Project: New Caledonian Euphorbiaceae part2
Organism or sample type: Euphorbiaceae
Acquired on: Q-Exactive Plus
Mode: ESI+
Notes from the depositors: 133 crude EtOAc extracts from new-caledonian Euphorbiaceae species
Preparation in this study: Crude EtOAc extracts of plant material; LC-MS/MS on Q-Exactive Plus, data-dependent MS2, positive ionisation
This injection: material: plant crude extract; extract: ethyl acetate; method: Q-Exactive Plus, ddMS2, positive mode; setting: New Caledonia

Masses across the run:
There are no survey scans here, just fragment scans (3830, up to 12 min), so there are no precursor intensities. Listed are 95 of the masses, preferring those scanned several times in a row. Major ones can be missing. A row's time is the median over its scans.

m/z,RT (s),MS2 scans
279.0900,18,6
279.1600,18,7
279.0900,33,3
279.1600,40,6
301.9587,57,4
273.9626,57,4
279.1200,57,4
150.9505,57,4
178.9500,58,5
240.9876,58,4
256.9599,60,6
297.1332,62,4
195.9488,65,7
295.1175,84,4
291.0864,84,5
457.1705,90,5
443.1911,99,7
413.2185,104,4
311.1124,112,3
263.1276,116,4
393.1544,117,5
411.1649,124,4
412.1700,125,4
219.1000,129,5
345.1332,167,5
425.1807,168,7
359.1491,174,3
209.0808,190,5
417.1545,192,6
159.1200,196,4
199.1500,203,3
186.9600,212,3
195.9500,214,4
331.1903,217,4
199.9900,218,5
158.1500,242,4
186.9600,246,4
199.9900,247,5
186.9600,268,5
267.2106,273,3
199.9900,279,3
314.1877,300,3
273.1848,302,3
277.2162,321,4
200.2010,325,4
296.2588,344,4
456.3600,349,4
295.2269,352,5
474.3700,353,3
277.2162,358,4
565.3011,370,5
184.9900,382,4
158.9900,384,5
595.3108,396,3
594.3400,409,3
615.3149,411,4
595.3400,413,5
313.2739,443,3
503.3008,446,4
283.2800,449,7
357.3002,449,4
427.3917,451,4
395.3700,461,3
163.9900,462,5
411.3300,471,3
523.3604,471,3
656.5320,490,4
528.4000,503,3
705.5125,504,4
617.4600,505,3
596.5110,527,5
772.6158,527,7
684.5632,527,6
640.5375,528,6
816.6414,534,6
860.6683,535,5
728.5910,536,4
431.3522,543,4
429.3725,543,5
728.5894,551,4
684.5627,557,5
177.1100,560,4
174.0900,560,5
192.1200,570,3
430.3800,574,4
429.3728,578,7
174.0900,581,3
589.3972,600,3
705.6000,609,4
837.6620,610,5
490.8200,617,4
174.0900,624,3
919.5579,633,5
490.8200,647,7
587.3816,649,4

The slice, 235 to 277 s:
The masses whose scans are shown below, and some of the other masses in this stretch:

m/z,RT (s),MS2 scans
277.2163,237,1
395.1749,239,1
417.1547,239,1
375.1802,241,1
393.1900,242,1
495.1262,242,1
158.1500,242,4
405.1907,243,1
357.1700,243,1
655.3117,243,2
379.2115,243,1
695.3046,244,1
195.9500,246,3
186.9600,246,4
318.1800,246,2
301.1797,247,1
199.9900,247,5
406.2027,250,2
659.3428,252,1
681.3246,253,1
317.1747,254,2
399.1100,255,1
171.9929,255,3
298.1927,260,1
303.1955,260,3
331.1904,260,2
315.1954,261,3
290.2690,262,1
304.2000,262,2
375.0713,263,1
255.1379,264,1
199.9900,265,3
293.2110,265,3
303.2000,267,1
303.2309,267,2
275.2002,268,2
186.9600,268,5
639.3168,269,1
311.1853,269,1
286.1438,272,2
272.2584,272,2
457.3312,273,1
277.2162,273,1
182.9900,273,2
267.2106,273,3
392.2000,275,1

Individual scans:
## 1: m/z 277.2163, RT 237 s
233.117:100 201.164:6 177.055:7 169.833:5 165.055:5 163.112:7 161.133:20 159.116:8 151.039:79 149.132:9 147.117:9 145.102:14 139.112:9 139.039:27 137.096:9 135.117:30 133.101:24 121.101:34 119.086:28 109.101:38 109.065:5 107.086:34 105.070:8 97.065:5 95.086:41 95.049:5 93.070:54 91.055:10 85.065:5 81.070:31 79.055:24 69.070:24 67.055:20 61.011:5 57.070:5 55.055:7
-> By mass alone: 163.112 C11H15O+, 161.133 C12H17+, 149.132 C11H17+, 147.117 C11H15+, 139.112 C9H15O+, 137.096 C9H13O+, 135.117 C10H15+, 133.101 C10H13+, 121.101 C9H13+, 119.086 C9H11+, 109.101 C8H13+, 107.086 C8H11+, 105.070 C8H9+, 95.086 C7H11+, 93.070 C7H9+, 91.055 C7H7+, 85.065 C5H9O+, 81.070 C6H9+, 79.055 C6H7+, 69.070 C5H9+, 55.055 C4H7+.

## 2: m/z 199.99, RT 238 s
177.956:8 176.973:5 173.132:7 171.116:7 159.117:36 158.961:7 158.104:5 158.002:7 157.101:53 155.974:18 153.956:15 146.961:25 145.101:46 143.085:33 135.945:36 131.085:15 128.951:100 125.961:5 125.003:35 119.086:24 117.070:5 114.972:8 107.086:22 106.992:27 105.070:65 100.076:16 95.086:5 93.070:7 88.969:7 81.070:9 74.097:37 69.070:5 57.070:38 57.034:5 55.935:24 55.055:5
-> Probably not a sample metabolite as such: iron adduct ion, FeC4H13O3Cl+. A better scan would help confirm this.

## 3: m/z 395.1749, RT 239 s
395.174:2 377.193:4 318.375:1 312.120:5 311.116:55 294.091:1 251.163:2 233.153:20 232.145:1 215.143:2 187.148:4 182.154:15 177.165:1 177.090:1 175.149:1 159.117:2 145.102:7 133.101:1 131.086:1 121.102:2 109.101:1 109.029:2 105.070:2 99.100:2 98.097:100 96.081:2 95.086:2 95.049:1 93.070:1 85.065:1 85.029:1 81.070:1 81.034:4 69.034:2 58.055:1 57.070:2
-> By mass alone: 145.102 C11H13+, 98.097 C6H12N+.

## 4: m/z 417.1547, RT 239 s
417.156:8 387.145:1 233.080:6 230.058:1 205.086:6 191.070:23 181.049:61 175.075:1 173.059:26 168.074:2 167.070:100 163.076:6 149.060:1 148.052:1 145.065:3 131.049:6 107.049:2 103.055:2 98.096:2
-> By mass alone: 131.049 C9H7O+.

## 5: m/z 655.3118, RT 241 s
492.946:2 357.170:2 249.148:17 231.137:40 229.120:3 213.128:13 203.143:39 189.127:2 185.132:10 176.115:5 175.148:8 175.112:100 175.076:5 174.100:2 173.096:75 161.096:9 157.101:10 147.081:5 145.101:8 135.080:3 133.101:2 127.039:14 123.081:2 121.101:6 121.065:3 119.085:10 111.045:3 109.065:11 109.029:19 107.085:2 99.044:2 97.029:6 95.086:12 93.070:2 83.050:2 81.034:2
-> By mass alone: 173.096 C12H13O+, 161.096 C11H13O+, 157.101 C12H13+, 145.101 C11H13+, 127.039 C6H7O3+, 121.101 C9H13+, 119.085 C9H11+, 109.065 C7H9O+, 109.029 C6H5O2+, 97.029 C5H5O2+, 95.086 C7H11+.

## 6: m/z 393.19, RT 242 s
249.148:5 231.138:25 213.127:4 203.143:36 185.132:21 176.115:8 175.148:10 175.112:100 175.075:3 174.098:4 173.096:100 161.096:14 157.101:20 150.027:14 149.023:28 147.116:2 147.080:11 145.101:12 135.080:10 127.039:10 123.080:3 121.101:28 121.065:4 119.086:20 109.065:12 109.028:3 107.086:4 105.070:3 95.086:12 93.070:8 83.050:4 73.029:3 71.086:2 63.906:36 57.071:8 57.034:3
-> By mass alone: 173.096 C12H13O+, 161.096 C11H13O+, 147.080 C10H11O+, 145.101 C11H13+, 135.080 C9H11O+, 127.039 C6H7O3+, 121.101 C9H13+, 119.086 C9H11+, 109.065 C7H9O+, 95.086 C7H11+, 93.070 C7H9+.

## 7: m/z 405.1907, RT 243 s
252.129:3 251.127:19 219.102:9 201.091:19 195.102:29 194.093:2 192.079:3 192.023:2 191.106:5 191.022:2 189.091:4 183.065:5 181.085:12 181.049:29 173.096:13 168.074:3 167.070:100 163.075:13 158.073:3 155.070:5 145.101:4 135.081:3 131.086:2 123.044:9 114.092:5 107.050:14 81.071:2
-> Neutral formula C22H28O7 ([M+H]+); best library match Fragransin B2, SMILES COc1cc(C2OC(c3cc(OC)c(O)c(OC)c3)C(C)C2C)cc(OC)c1O.
Peaks:
- 107.050 C7H7O+
- 123.044 C7H7O2+
- 135.081 C9H11O+
- 145.101 C11H13+
- 155.070 C8H11O3+
- 163.075 C10H11O2+
- 167.070 C9H11O3+
- 173.096 C12H13O+
- 181.049 C9H9O4+
- 181.085 C10H13O3+
- 183.065 C9H11O4+
- 189.091 C12H13O2+
- 191.106 C12H15O2+
- 195.102 C11H15O3+
- 201.091 C13H13O2+
- 219.102 C13H15O3+

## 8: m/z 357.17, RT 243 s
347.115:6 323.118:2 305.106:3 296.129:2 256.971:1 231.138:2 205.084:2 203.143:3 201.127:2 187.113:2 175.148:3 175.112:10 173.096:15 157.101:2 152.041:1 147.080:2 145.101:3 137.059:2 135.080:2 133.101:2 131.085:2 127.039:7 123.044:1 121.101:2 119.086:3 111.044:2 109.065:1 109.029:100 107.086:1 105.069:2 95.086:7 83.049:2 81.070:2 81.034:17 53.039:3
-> By mass alone: 127.039 C6H7O3+, 109.029 C6H5O2+, 95.086 C7H11+, 81.034 C5H5O+.

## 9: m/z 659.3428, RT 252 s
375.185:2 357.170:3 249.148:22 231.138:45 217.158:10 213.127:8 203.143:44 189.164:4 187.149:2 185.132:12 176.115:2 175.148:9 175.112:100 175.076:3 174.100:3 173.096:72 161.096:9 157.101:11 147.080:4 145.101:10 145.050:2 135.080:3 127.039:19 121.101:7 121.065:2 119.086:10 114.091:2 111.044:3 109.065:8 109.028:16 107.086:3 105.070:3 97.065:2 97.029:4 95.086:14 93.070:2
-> By mass alone: 173.096 C12H13O+, 161.096 C11H13O+, 145.101 C11H13+, 127.039 C6H7O3+, 121.101 C9H13+, 119.086 C9H11+, 109.065 C7H9O+, 109.028 C6H5O2+, 95.086 C7H11+.

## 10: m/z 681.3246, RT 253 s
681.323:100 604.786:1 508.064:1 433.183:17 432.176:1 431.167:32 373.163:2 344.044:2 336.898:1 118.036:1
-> Unassigned.

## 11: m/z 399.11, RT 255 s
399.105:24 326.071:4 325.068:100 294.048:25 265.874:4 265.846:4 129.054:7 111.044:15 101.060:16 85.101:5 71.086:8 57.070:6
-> By mass alone: 129.054 C6H9O3+, 111.044 C6H7O2+, 101.060 C5H9O2+, 71.086 C5H11+, 57.070 C4H9+.

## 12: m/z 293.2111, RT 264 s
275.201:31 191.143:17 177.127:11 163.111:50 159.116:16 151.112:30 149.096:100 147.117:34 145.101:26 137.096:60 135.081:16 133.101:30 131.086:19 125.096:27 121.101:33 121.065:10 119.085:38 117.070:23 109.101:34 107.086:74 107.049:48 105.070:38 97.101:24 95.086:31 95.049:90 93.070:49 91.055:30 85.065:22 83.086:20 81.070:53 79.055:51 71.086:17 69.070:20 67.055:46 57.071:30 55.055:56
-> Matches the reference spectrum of FA 18:3;O2: C18H30O4, ion [M+H-H2O]+.
Peaks:
- 55.055 C4H7+
- 57.071 C4H9+
- 67.055 C5H7+
- 69.070 C5H9+
- 71.086 C5H11+
- 79.055 C6H7+
- 81.070 C6H9+
- 83.086 C6H11+
- 91.055 C7H7+
- 93.070 C7H9+
- 95.049 C6H7O+
- 95.086 C7H11+
- 97.101 C7H13+
- 105.070 C8H9+
- 107.049 C7H7O+
- 107.086 C8H11+
- 109.101 C8H13+
- 117.070 C9H9+
- 119.085 C9H11+
- 121.101 C9H13+
- 125.096 C8H13O+
- 131.086 C10H11+
- 133.101 C10H13+
- 135.081 C9H11O+
- 137.096 C9H13O+
- 145.101 C11H13+
- 147.117 C11H15+
- 149.096 C10H13O+
- 151.112 C10H15O+
- 159.116 C12H15+
- 163.111 C11H15O+
- 275.201 C18H27O2+ (loss of H2O)

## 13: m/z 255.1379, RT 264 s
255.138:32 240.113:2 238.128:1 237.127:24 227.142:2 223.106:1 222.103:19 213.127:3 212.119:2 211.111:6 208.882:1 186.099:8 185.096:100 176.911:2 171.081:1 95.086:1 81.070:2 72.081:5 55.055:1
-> Unassigned.

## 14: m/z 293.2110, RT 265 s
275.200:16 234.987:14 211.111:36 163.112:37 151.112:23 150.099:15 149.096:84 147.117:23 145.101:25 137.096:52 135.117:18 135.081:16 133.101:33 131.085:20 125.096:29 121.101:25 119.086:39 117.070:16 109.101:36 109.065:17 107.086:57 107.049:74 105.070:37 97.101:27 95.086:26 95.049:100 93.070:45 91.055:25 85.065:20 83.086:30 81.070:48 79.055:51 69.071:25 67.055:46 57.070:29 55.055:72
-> FA 18:3;O2, C18H30O4, [M+H-H2O]+ (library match).
Peaks:
- 55.055 C4H7+
- 67.055 C5H7+
- 69.071 C5H9+
- 79.055 C6H7+
- 81.070 C6H9+
- 83.086 C6H11+
- 85.065 C5H9O+
- 91.055 C7H7+
- 93.070 C7H9+
- 95.049 C6H7O+
- 95.086 C7H11+
- 97.101 C7H13+
- 105.070 C8H9+
- 107.049 C7H7O+
- 107.086 C8H11+
- 109.065 C7H9O+
- 109.101 C8H13+
- 117.070 C9H9+
- 119.086 C9H11+
- 121.101 C9H13+
- 125.096 C8H13O+
- 131.085 C10H11+
- 133.101 C10H13+
- 135.081 C9H11O+
- 135.117 C10H15+
- 137.096 C9H13O+
- 145.101 C11H13+
- 147.117 C11H15+
- 149.096 C10H13O+
- 151.112 C10H15O+
- 163.112 C11H15O+

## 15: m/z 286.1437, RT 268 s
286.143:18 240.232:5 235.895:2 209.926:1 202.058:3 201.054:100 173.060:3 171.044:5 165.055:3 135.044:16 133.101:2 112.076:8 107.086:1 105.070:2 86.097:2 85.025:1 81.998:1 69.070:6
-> [M+H]+, C17H19NO3, O=C(C=CC=Cc1ccc2c(c1)OCO2)N1CCCCC1, Piperine [level 2].
Peaks:
- 69.070 C5H9+
- 86.097 C5H12N+
- 112.076 C6H10NO+
- 135.044 C8H7O2+
- 171.044 C11H7O2+
- 173.060 C11H9O2+
- 201.054 C12H9O3+ (loss of C5H11N)
- 286.143 precursor

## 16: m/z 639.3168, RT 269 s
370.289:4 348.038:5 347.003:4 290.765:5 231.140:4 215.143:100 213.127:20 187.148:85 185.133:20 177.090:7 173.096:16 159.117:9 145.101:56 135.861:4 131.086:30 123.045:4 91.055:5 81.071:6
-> By mass alone: 159.117 C12H15+, 145.101 C11H13+, 131.086 C10H11+.

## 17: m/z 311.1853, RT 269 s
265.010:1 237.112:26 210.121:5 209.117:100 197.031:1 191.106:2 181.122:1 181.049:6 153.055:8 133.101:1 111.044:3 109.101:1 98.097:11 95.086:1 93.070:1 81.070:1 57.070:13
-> Tentative: pranolium (C18H26NO2, [M+Na]+), c1cc(OCC(O)C[N+](C)(C)C(C)C)c2ccccc2c1, or a close isomer.
Peaks:
- 57.070 C4H9+
- 111.044 C6H7O2+
- 181.122 C11H17O2+
- 191.106 C12H15O2+
- 209.117 C13H16NNa+•
- 237.112 C14H16NNaO+•

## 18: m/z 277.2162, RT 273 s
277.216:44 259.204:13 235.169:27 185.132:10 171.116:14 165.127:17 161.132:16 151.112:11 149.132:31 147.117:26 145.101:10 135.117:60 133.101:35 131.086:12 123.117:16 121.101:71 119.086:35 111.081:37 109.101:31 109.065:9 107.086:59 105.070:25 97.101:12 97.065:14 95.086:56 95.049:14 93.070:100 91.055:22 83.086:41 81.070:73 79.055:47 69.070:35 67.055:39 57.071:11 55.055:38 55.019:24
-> By mass alone: 165.127 C11H17O+, 161.132 C12H17+, 151.112 C10H15O+, 149.132 C11H17+, 147.117 C11H15+, 145.101 C11H13+, 135.117 C10H15+, 133.101 C10H13+, 131.086 C10H11+, 123.117 C9H15+, 121.101 C9H13+, 119.086 C9H11+, 111.081 C7H11O+, 109.101 C8H13+, 109.065 C7H9O+, 107.086 C8H11+, 105.070 C8H9+, 97.101 C7H13+, 97.065 C6H9O+, 95.086 C7H11+, 95.049 C6H7O+, 93.070 C7H9+, 91.055 C7H7+, 83.086 C6H11+, 81.070 C6H9+, 69.070 C5H9+. Possible markers: 91.055 (benzyl or tropylium).

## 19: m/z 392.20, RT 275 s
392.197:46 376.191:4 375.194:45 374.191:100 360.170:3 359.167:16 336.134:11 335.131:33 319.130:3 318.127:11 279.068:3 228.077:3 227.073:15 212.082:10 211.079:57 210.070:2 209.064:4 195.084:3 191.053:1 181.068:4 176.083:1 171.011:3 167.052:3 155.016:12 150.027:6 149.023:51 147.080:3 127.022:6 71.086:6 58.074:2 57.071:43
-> By mass alone: 71.086 C5H11+.

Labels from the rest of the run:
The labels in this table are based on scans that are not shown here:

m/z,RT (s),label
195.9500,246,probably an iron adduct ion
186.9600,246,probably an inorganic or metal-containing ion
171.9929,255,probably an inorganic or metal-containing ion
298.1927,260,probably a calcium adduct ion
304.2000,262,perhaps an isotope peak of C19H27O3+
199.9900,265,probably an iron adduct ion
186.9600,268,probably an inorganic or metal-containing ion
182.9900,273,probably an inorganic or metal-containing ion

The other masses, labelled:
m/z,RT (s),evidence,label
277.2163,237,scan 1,unassigned
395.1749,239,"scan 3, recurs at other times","unassigned (perhaps background, or a peak's tail)"
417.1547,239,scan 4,unassigned
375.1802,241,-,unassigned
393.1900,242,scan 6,unassigned
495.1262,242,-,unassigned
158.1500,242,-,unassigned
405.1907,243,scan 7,"putatively Fragransin B2, C22H28O7 [M+H]+"
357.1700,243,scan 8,unassigned
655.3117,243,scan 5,unassigned
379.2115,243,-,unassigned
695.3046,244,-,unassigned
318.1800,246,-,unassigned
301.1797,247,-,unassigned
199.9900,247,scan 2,probably an iron adduct ion
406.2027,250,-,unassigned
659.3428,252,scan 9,unassigned
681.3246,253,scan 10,unassigned
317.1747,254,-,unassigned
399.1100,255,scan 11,unassigned
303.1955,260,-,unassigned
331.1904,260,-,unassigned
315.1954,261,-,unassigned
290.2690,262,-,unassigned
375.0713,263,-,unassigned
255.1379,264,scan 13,unassigned
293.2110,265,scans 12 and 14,"putatively FA 18:3;O2, C18H30O4 [M+H-H2O]+"
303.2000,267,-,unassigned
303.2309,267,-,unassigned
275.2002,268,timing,probably [M+H-2H2O]+ of the molecule that gives 293.2110 (putatively FA 18:3;O2)
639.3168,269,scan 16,unassigned
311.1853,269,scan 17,"tentatively pranolium or an isomer, C18H26NO2 [M+Na]+"
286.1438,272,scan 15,"putatively Piperine, C17H19NO3 [M+H]+"
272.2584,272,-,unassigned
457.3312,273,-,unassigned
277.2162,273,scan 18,unassigned
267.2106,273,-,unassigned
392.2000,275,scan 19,unassigned

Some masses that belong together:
- At 265 s, 2 masses probably come from one molecule, putatively FA 18:3;O2 (C18H30O4): 293.2110 [M+H-H2O]+ and 275.2002 [M+H-2H2O]+.